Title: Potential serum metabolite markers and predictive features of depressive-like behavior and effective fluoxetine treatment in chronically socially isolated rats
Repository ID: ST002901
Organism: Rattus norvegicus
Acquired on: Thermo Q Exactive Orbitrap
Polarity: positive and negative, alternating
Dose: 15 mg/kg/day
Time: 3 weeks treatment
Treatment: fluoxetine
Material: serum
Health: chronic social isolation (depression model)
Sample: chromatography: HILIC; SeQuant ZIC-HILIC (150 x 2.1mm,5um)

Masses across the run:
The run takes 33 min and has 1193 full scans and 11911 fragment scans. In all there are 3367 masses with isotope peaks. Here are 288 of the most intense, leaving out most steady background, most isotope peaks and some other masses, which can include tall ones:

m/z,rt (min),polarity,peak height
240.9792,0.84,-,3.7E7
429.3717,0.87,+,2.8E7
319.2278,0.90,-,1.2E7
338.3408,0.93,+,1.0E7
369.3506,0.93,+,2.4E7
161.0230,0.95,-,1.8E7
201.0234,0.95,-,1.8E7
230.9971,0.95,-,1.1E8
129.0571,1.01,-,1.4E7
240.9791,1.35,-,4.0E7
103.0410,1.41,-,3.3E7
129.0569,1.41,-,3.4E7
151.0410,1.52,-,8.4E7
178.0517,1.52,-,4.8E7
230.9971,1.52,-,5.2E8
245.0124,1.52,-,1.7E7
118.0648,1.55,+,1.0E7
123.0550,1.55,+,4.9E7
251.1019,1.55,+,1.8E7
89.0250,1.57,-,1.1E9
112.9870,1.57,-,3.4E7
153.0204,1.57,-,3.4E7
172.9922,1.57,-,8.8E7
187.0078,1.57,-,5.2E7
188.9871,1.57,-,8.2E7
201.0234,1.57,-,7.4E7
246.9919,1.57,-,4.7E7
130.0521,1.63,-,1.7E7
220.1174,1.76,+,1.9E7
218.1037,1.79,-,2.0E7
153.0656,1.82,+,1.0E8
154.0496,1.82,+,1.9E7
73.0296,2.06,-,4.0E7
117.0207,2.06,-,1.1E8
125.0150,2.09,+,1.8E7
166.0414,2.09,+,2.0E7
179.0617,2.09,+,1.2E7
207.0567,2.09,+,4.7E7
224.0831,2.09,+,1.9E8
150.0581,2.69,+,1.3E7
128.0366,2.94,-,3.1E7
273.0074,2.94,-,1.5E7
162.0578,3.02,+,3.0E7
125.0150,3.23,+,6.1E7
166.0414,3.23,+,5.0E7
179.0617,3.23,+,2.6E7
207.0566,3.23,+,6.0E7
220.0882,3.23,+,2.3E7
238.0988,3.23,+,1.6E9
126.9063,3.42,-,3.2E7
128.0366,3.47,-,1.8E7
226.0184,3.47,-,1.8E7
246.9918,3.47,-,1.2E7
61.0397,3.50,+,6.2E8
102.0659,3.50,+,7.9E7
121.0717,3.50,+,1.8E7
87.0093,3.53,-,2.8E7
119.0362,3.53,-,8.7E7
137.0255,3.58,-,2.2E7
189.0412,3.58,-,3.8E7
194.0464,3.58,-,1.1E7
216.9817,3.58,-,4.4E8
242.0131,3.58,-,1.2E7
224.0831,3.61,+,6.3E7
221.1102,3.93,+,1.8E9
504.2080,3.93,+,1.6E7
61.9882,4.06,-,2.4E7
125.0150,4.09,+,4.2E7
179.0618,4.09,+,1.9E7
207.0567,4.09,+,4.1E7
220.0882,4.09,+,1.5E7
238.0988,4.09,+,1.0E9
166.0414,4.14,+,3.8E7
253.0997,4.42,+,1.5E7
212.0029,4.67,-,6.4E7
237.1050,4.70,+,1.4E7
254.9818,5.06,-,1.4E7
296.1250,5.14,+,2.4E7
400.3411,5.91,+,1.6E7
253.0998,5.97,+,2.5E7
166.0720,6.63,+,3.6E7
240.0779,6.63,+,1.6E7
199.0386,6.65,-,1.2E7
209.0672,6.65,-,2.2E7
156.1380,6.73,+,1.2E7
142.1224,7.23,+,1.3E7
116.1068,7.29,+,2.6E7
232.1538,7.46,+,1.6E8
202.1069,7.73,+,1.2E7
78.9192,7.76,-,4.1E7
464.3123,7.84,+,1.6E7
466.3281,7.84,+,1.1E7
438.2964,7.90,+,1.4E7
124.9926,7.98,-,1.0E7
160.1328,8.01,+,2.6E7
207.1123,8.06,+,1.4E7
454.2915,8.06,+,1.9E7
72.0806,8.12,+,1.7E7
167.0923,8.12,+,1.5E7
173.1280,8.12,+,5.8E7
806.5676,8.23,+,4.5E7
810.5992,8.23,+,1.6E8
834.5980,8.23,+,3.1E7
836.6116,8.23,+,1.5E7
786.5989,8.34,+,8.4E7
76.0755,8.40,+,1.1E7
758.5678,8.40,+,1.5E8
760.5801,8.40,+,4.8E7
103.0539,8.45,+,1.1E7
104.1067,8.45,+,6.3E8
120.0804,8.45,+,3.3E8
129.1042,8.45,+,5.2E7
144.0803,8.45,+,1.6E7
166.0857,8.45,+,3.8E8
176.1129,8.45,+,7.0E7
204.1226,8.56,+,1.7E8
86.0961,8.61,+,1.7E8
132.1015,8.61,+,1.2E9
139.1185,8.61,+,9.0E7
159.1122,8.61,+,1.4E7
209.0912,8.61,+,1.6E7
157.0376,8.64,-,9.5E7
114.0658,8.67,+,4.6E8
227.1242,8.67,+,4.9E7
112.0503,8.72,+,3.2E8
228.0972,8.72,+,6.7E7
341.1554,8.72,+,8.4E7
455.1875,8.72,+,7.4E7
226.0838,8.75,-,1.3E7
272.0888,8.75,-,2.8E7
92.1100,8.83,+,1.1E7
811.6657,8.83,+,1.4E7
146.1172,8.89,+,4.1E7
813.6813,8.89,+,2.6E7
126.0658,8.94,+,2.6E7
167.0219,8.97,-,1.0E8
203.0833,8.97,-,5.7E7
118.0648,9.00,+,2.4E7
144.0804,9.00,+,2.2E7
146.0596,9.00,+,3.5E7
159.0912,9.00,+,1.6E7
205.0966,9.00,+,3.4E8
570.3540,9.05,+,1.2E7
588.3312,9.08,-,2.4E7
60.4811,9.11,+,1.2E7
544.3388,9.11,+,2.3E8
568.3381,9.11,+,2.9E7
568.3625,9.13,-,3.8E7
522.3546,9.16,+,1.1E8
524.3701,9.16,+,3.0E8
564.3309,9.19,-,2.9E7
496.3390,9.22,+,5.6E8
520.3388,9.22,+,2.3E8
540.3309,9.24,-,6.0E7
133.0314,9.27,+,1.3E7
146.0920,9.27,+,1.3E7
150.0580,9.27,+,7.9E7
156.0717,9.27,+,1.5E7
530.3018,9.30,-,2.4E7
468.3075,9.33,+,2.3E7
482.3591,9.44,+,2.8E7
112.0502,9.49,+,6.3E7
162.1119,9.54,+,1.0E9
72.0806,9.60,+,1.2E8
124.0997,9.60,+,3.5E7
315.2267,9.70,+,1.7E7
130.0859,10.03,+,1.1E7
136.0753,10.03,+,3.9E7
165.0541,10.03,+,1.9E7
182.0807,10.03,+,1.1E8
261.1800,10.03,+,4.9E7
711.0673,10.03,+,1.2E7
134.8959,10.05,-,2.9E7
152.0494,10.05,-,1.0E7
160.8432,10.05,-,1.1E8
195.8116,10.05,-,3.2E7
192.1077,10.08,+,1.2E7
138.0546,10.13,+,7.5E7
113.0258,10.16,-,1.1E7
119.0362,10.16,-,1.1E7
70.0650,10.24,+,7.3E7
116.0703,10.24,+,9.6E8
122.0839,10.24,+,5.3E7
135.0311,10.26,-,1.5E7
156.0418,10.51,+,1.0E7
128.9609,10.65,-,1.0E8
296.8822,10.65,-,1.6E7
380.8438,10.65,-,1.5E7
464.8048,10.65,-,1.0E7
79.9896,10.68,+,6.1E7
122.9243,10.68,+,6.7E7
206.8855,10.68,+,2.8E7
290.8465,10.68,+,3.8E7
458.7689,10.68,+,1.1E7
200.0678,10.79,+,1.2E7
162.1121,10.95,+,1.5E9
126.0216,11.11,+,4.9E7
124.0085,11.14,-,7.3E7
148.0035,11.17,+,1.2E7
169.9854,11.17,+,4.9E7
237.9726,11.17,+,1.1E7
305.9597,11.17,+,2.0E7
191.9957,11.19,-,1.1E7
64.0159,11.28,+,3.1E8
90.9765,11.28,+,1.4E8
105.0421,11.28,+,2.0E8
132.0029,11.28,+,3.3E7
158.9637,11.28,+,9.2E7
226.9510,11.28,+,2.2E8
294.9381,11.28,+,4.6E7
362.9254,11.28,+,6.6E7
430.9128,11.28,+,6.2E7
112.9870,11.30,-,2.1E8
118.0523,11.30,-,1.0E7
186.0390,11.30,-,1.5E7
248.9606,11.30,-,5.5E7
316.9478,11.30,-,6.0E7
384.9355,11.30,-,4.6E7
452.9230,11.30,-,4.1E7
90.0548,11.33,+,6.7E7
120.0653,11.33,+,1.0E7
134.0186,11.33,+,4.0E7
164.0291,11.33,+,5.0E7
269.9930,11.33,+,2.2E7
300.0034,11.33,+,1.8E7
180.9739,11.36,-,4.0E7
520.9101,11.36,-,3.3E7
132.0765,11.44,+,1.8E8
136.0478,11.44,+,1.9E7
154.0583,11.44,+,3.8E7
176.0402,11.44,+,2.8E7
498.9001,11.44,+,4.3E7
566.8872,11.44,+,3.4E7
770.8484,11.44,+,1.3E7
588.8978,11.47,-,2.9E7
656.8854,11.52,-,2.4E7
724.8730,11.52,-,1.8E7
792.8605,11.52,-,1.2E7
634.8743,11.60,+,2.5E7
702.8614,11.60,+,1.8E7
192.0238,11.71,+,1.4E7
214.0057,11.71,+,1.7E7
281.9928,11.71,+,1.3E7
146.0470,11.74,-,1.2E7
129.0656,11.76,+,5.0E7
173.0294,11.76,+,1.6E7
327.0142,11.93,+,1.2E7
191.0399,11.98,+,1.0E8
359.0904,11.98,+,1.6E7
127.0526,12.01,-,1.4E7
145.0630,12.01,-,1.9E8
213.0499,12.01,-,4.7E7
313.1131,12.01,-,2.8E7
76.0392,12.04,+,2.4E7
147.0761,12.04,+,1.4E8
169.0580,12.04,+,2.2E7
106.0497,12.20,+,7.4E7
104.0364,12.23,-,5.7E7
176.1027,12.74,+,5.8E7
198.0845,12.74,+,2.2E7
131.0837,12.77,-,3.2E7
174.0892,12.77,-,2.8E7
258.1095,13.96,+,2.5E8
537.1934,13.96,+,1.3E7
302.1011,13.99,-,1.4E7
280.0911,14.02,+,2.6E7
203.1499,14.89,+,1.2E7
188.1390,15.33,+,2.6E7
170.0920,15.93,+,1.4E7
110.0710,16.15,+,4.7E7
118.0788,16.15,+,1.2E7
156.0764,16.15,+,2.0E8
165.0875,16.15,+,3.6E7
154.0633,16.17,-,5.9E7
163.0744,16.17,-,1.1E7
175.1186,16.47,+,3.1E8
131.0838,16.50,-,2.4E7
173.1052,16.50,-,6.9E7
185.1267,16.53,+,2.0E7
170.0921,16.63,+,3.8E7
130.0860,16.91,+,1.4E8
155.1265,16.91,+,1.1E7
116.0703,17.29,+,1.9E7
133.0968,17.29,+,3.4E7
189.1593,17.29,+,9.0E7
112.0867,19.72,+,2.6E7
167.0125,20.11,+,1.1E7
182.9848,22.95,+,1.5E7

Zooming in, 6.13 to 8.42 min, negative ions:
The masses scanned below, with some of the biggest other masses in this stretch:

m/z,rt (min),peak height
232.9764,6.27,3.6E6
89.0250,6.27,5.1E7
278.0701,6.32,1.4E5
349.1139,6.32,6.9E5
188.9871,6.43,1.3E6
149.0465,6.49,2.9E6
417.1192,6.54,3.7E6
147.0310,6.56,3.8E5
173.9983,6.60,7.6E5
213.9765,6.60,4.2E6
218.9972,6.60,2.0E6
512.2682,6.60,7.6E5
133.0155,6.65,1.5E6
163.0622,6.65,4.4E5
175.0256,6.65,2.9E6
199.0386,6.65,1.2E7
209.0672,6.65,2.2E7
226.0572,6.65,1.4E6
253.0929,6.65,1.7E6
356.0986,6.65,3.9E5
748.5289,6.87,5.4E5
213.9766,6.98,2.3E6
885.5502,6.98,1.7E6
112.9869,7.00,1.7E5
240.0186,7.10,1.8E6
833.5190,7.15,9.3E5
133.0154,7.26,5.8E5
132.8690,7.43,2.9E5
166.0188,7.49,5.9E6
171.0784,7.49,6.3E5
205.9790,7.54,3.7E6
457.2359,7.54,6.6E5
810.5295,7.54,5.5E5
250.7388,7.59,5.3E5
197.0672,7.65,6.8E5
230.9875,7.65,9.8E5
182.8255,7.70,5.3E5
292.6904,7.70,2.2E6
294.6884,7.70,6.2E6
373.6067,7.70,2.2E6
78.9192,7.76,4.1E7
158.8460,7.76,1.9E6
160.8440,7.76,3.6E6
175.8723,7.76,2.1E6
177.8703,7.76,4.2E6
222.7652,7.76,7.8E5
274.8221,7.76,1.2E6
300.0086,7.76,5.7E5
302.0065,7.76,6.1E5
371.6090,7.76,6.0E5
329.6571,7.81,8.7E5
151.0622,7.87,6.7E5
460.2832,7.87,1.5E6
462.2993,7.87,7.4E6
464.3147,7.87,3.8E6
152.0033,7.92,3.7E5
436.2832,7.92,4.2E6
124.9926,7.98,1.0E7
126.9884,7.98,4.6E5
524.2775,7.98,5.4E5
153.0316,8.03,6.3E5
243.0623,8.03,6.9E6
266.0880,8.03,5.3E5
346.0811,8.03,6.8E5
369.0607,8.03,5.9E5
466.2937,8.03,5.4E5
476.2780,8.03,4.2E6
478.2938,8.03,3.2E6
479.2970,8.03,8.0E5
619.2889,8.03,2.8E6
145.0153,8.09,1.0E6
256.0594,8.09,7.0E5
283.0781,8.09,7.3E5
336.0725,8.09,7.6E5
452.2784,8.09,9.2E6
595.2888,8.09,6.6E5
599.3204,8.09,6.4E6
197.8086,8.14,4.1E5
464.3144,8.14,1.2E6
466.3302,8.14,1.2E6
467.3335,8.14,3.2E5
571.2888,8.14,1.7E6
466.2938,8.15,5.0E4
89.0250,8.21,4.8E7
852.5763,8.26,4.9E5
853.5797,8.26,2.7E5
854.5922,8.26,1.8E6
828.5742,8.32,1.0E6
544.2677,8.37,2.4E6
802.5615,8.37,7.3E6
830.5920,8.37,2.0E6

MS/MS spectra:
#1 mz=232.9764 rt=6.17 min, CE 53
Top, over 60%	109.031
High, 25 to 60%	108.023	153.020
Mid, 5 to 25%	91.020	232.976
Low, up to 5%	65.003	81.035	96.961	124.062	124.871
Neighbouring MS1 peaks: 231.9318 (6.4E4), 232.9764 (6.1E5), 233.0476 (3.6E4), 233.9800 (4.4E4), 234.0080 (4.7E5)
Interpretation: The ion is C7H5O7S-.

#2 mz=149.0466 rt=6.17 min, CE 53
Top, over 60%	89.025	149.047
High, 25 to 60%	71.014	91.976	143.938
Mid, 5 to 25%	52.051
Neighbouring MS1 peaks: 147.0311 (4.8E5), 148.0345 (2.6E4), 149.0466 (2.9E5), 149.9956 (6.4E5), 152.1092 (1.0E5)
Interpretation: Best ion formula, uncertain: C6H5N4O-. Some main peaks are unassigned, so the spectrum may be mixed.

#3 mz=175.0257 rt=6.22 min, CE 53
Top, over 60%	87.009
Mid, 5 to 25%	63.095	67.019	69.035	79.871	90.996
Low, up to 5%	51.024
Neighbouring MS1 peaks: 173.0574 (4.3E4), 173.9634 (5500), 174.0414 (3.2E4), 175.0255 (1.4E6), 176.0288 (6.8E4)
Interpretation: The ion at 87.009 would be the monomer if this is a proton-bound dimer.

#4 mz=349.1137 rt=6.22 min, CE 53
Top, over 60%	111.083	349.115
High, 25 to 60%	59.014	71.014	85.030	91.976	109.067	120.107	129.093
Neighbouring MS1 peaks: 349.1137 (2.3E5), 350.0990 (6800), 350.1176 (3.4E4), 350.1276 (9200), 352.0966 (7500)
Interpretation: Best ion formula, uncertain: C14H21O10-. (p = 0.65).
Ranked candidates for C14H22O10 [M-H]-:
  O=C(O)CCCCCCC(=O)OC1OC(C(=O)O)C(O)C(O)C1O (in silico) (13%)
  none of these (87%)
Annotated peaks:
  59.014 C2H3O2-
  71.014 C3H3O2-
  85.030 C4H5O2-
  129.093 C7H13O2-
  349.115 C14H21O10- precursor

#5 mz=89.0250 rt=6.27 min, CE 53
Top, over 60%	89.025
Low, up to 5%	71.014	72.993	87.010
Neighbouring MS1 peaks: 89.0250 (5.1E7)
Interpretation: Ion C3H5O3-, likely [M-H]- of C3H6O3; structure open. (p = 0.84).
Ranked candidates for C3H6O3 [M-H]-:
  Lactic acid, CC(O)C(=O)O (12%)
  1,1-dihydroxypropan-2-one, CC(=O)C(O)O (8%)
  Dihydroxyacetone, O=C(CO)CO (6%)
  prop-2-ene-1,1,2-triol, C=C(O)C(O)O (5%)
  3,3-dihydroxypropanal, O=CCC(O)O (4%)
  none of these (65%)
Annotated peaks:
  71.014 C3H3O2- (loss of H2O)
  72.993 C2HO3- (loss of CH4)
  89.025 C3H5O3- precursor

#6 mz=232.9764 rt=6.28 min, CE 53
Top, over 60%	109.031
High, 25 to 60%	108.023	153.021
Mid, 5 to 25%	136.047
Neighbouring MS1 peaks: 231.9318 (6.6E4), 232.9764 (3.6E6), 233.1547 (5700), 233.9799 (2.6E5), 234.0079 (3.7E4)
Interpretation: The ion is C7H5O7S-. (p = 0.96).
Annotated peaks:
  108.023 C6H4O2-•
  109.031 C6H5O2- (loss of CO5S)
  153.021 C7H5O4- (loss of SO3)

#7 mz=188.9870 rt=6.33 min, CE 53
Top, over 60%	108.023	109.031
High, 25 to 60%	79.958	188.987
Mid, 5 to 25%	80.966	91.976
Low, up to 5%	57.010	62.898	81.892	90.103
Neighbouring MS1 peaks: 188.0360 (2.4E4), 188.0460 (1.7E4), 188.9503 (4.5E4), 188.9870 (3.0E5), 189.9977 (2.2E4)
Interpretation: The ion is C6H5O5S-.

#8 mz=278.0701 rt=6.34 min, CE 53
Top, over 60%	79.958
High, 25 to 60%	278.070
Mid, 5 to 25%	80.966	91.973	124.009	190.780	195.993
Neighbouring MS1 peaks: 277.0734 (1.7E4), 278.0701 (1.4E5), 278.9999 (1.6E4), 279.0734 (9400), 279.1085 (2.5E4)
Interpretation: Best ion formula, uncertain: C10H16NO6S-. (p = 0.64).
Annotated peaks:
  80.966 HO3S- (loss of C10H15NO3)
  124.009 C2H6NO3S- (loss of C8H10O3)
  195.993 C4H6NO6S- (loss of C6H10)
  278.070 C10H16NO6S- precursor

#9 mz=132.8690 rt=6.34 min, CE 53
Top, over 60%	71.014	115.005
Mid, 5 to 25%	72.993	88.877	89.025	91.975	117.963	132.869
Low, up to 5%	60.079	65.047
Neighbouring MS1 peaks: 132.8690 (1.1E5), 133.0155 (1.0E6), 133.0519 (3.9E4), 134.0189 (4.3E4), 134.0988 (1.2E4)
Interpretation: Unknown. The spectrum may be mixed.

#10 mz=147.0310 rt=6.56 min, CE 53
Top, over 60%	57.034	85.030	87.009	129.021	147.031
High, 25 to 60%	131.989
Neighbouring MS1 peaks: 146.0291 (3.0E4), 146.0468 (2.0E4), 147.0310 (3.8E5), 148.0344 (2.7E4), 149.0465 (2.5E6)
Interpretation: The ion is C5H7O5-. (p = 0.92).
Annotated peaks:
  57.034 C3H5O- (loss of C2H2O4)
  85.030 C4H5O2- (loss of CH2O3)
  87.009 C3H3O3- (loss of C2H4O2)
  129.021 C5H5O4- (loss of H2O)
  147.031 C5H7O5- precursor

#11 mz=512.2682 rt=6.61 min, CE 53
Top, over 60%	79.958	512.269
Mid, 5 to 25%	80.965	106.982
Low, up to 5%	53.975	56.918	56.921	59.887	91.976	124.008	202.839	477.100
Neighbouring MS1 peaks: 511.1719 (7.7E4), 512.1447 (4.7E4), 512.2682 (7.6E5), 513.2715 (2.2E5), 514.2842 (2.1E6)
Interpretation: Ion C26H42NO7S-, likely [M-H]- of C26H43NO7S; structure open. (p = 0.99). Class: Steroids and steroid derivatives.
Ranked candidates for C26H43NO7S [M-H]-:
  CC(C=CC(=O)NCCS(=O)(=O)O)C1CCC2C3C(O)C(O)C4CC(O)CCC4(C)C3CCC12C (9%)
  CC(CCC(=O)NCCS(=O)(=O)O)C1CCC2C3C(O)C=C4CC(O)CCC4(C)C3CC(O)C12C (in silico) (4%)
  none of these (87%)
Annotated peaks:
  80.965 HO3S-
  106.982 C2H3O3S-
  124.008 C2H6NO3S-
  512.269 C26H42NO7S- precursor

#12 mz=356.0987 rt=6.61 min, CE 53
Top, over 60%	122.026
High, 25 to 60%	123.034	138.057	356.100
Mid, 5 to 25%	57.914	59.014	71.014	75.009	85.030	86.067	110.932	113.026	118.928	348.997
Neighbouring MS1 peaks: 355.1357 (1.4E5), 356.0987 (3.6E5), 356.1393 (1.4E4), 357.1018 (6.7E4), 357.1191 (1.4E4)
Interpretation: Best ion formula, uncertain: C15H18NO9-.

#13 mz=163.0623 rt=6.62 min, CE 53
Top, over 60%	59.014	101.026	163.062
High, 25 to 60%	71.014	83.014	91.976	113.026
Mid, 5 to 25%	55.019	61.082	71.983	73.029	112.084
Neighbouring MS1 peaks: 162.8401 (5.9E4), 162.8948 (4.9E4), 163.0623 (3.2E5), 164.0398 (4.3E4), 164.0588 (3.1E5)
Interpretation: The ion is C6H11O5-. (p = 0.92).
Annotated peaks:
  55.019 C3H3O- (loss of C3H8O4)
  59.014 C2H3O2- (loss of C4H8O3)
  71.014 C3H3O2- (loss of C3H8O3)
  73.029 C3H5O2- (loss of C3H6O3)
  83.014 C4H3O2-
  101.026 C4H5O3- (loss of C2H6O2)
  113.026 C5H5O3-
  163.062 C6H11O5- precursor

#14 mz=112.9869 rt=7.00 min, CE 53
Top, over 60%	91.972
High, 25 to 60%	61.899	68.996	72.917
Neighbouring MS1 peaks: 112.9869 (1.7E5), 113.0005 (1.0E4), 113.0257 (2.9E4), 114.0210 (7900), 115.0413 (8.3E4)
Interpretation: Likely inorganic or metal-containing ion. (p = 0.65)

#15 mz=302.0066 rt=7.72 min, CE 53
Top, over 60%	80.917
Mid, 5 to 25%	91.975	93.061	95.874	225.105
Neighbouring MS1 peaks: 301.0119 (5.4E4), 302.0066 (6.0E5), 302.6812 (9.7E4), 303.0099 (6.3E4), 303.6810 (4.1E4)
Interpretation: Likely inorganic or metal-containing ion. (p = 0.65)

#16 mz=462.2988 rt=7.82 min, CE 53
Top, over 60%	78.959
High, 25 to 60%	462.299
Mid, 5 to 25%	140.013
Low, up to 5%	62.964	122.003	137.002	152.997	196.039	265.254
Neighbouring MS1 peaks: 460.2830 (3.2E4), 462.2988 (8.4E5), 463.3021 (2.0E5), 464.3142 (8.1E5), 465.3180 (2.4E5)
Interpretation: Ion C23H45NO6P-, likely [M-H]- of C23H46NO6P; structure open. (p = 0.97). Class: Glycerophospholipids.
Annotated peaks:
  78.959 O3P-
  140.013 C2H7NO4P-
  462.299 C23H45NO6P- precursor

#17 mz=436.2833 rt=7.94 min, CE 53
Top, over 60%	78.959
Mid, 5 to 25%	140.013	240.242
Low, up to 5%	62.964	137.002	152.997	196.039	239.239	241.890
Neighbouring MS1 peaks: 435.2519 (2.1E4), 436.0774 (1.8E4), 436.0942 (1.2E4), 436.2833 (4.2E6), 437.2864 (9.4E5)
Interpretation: Ion C21H43NO6P-, likely [M-H]- of C21H44NO6P; structure open. (p = 1.00).
Annotated peaks:
  78.959 O3P-
  140.013 C2H7NO4P-

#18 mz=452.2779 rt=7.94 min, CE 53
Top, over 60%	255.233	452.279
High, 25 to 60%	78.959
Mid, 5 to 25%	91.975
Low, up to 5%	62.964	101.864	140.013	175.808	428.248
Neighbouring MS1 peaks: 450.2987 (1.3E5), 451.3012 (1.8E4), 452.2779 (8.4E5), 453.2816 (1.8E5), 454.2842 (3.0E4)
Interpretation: Fragments are those of a lysophosphatidylethanolamine. Mass fits LPE 16:0, C21H44NO7P, as [M-H]-. The spectrum gives chain length, not branching or attachment site.
Annotated peaks:
  78.959 O3P-
  255.233 C16H31O2- (loss of C5H12NO5P)
  452.279 C21H43NO7P- precursor

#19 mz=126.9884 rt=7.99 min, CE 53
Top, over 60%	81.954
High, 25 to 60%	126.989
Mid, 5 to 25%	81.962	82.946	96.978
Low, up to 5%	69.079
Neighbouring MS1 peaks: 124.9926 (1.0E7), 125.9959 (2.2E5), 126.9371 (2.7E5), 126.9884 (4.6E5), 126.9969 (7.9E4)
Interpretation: Likely inorganic or metal-containing ion. (p = 0.80)

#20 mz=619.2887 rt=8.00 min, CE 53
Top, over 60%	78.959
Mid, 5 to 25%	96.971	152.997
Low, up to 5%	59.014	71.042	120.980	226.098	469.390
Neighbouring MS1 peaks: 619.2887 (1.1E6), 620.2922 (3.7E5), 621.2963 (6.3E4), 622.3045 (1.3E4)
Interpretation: Tentatively the lipid LPI 20:4 (C29H49O12P, [M-H]-). (p = 0.56).
Annotated peaks:
  78.959 O3P-
  96.971 H2O4P-
  152.997 C3H6O5P-

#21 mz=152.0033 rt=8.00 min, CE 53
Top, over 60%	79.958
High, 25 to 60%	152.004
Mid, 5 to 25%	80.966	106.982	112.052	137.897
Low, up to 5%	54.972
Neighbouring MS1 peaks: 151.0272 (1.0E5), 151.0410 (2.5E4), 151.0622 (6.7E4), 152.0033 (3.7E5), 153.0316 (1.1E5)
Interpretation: Likely inorganic or metal-containing ion. (p = 0.80)

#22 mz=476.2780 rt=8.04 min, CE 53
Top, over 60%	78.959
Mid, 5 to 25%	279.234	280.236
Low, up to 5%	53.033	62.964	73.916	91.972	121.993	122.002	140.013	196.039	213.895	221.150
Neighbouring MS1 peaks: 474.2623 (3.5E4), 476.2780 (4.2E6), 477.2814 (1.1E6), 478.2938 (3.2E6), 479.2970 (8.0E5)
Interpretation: Likely the lipid LPE 18:2 (C23H44NO7P, [M-H]-). A better scan would help confirm this. (p = 0.76).
Annotated peaks:
  78.959 O3P-
  140.013 C2H7NO4P-
  279.234 C18H31O2- (loss of C5H12NO5P)

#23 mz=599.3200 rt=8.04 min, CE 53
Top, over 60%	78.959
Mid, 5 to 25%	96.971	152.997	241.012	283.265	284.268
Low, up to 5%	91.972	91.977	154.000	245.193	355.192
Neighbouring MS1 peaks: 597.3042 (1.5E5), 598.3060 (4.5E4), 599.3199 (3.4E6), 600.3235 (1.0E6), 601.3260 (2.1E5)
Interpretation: Tentatively the lipid LPI 18:0 (C27H53O12P, [M-H]-). (p = 0.55).
Annotated peaks:
  78.959 O3P-
  96.971 H2O4P-
  152.997 C3H6O5P-
  241.012 C6H10O8P-
  283.265 C18H35O2-

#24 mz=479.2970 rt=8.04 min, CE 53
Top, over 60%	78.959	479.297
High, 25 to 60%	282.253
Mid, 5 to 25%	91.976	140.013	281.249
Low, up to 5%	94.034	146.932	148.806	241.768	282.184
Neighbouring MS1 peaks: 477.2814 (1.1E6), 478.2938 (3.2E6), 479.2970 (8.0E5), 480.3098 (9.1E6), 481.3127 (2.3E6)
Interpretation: Tentatively the lipid LPE 18:1 (C23H46NO7P, [M-H]-). What was isolated is the M+1 isotope of that ion. (p = 0.57)

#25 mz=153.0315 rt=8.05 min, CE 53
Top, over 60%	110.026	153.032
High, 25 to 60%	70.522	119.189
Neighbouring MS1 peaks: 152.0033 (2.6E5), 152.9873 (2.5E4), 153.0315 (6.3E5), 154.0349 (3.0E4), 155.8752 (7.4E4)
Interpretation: Likely inorganic or metal-containing ion. A better scan would help confirm this. (p = 0.78)

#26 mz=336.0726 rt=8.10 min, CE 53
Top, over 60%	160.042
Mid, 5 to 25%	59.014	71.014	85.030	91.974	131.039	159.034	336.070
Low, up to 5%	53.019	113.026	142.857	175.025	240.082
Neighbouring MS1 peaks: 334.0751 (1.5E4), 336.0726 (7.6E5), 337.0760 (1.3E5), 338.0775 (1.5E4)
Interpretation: Ion C15H14NO8-, likely [M-H]- of C15H15NO8; structure open. (p = 0.94). Class: Organooxygen compounds.
Annotated peaks:
  59.014 C2H3O2-
  71.014 C3H3O2-
  85.030 C4H5O2-
  160.042 C9H6NO2- (loss of C6H8O6)
  336.070 C15H14NO8- precursor

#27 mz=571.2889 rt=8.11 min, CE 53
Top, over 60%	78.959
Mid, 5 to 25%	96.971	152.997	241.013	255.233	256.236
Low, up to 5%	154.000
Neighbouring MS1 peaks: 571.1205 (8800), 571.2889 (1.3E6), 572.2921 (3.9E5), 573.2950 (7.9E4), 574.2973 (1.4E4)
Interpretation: Level 3: LPI 16:0 | C25H49O12P | [M-H]-. The spectrum gives chain length, not branching or attachment site.
Annotated peaks:
  78.959 O3P-
  152.997 C3H6O5P-
  241.013 C6H10O8P-
  255.233 C16H31O2-

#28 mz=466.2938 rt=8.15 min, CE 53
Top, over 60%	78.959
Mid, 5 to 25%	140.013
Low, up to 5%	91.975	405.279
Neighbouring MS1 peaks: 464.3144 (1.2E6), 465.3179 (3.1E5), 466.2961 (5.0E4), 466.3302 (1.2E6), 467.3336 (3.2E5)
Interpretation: Ion C22H45NO7P-, likely [M-H]- of C22H46NO7P; structure open. (p = 0.73) Class: Glycerophospholipids. A better scan would help confirm this. The spectrum may be mixed.
Annotated peaks:
  78.959 O3P-
  140.013 C2H7NO4P-

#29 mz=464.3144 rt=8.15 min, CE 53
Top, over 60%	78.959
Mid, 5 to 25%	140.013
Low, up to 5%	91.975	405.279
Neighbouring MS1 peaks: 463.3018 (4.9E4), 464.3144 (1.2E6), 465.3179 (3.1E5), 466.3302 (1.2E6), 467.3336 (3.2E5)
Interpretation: Likely the lipid LPE O-18:1 (C23H48NO6P, [M-H]-). A better scan would help confirm this. (p = 0.75).
Annotated peaks:
  78.959 O3P-
  140.013 C2H7NO4P-

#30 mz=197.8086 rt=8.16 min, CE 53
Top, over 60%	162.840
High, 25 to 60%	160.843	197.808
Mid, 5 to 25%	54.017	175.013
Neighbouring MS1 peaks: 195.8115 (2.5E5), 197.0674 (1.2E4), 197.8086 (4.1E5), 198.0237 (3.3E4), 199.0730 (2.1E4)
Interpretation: Likely inorganic or metal-containing ion. (p = 0.65)

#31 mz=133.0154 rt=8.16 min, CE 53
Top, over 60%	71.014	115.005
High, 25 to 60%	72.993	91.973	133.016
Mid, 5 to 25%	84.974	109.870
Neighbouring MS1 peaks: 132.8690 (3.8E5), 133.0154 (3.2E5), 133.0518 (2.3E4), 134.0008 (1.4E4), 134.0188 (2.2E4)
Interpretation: Losses from the precursor: H2O to 115.005. The spectrum may be mixed.

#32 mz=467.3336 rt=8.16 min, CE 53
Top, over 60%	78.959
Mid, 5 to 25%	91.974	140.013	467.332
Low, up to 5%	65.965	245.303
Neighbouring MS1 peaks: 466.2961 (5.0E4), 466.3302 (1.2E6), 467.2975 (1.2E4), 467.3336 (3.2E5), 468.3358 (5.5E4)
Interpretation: Tentatively the lipid LPE O-18:0 (C23H50NO6P, [M-H]-). What was isolated is the M+1 isotope of that ion. (p = 0.62)

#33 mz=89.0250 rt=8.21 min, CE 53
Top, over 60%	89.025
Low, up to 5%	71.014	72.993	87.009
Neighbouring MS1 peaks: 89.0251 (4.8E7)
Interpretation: Ion C3H5O3-, likely [M-H]- of C3H6O3; structure open. (p = 0.84).
Ranked candidates for C3H6O3 [M-H]-:
  Lactic acid, CC(O)C(=O)O (12%)
  1,1-dihydroxypropan-2-one, CC(=O)C(O)O (8%)
  Dihydroxyacetone, O=C(CO)CO (6%)
  prop-2-ene-1,1,2-triol, C=C(O)C(O)O (5%)
  3,3-dihydroxypropanal, O=CCC(O)O (4%)
  none of these (65%)
Annotated peaks:
  71.014 C3H3O2- (loss of H2O)
  72.993 C2HO3- (loss of CH4)
  89.025 C3H5O3- precursor

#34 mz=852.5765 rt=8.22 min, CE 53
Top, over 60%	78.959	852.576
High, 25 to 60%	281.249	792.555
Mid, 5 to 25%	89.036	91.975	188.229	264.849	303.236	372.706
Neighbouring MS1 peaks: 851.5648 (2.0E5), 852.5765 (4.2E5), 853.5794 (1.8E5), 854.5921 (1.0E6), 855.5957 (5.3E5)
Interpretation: Lipid: PC 18:1_20:4 (C46H82NO8P, [M+HCOO]-). Double-bond positions are not determined.
Annotated peaks:
  78.959 O3P-
  281.249 C18H33O2-
  792.555 C45H79NO8P- (loss of C2H4O2)
  852.576 C47H83NO10P- precursor

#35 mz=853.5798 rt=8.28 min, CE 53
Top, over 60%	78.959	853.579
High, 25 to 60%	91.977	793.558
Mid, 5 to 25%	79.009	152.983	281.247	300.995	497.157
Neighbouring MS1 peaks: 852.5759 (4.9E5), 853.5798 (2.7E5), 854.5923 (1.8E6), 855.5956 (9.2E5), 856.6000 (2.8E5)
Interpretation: Best ion formula, uncertain: C47H83NO10P-. What was isolated is the M+1 isotope of that ion.

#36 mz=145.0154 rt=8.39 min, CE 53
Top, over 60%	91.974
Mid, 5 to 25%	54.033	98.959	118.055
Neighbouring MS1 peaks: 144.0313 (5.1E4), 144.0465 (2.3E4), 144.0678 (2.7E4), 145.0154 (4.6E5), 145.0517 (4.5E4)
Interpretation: Likely inorganic or metal-containing ion. (p = 0.65)

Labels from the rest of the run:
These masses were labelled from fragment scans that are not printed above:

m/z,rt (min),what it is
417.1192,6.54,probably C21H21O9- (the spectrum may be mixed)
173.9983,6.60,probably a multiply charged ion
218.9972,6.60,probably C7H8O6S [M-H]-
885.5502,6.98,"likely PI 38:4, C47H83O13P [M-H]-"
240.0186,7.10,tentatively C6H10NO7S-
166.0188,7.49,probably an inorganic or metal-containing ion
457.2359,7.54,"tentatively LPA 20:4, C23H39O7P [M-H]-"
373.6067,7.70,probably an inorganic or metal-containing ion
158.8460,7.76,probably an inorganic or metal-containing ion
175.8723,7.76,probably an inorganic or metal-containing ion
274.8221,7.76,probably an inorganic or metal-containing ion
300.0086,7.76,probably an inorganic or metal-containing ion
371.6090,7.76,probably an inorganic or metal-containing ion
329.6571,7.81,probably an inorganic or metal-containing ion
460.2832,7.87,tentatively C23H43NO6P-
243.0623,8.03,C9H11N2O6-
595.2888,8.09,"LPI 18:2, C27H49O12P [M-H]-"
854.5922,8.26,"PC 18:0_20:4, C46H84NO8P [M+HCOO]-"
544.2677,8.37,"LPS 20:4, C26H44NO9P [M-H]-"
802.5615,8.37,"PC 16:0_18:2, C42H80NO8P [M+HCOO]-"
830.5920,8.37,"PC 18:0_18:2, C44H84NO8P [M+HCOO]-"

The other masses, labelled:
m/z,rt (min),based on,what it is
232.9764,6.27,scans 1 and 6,probably C7H5O7S-
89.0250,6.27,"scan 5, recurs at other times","probably C3H6O3 [M-H]- (perhaps background, or a peak's tail)"
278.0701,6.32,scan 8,tentatively C10H16NO6S-
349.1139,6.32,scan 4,tentatively C14H21O10-
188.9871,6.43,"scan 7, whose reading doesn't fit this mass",unknown
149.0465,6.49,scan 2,tentatively C6H5N4O- (the spectrum may be mixed)
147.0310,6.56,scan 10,C5H7O5-
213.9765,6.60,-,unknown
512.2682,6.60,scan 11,probably C26H43NO7S [M-H]-
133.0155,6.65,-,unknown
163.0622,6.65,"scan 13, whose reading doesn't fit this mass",unknown
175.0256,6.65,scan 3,unknown
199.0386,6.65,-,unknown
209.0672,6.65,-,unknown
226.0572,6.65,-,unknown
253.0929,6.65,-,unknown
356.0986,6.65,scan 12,tentatively C15H18NO9-
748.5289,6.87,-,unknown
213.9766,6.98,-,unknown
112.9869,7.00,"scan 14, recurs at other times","probably an inorganic or metal-containing ion (perhaps background, or a peak's tail)"
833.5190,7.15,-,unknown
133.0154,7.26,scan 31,unknown
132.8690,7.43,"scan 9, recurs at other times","unknown (perhaps background, or a peak's tail)"
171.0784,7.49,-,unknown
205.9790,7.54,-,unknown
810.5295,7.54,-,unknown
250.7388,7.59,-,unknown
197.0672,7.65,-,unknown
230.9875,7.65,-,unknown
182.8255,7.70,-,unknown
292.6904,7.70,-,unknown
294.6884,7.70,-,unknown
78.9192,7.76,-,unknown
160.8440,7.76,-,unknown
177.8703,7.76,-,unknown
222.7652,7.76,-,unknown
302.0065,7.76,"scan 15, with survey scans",probably an isotope peak of 300.0086
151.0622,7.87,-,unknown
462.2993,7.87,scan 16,probably C23H46NO6P [M-H]-
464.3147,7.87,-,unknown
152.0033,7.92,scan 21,probably an inorganic or metal-containing ion
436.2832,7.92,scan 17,probably C21H44NO6P [M-H]-
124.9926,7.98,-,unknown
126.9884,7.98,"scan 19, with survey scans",probably an isotope peak of 124.9926
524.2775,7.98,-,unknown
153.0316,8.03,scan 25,probably an inorganic or metal-containing ion
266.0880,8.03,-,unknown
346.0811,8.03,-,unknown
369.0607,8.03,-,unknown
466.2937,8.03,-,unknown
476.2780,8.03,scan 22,"likely LPE 18:2, C23H44NO7P [M-H]-"
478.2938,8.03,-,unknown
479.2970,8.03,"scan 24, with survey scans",probably an isotope peak of 478.2938
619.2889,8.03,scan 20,"tentatively LPI 20:4, C29H49O12P [M-H]-"
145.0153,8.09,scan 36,probably an inorganic or metal-containing ion
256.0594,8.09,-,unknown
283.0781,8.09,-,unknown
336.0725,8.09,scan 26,probably C15H15NO8 [M-H]-
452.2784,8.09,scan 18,"LPE 16:0, C21H44NO7P [M-H]-"
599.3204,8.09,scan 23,"tentatively LPI 18:0, C27H53O12P [M-H]-"
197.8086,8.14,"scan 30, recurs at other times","probably an inorganic or metal-containing ion (perhaps background, or a peak's tail)"
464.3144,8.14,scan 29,"likely LPE O-18:1, C23H48NO6P [M-H]-"
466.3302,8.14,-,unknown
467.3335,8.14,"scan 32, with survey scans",probably an isotope peak of 466.3302
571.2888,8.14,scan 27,"LPI 16:0, C25H49O12P [M-H]-"
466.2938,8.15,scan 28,probably C22H46NO7P [M-H]- (the spectrum may be mixed)
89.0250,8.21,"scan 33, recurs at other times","probably C3H6O3 [M-H]- (perhaps background, or a peak's tail)"
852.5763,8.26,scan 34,"PC 18:1_20:4, C46H82NO8P [M+HCOO]-"
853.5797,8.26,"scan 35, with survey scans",probably an isotope peak of 852.5763
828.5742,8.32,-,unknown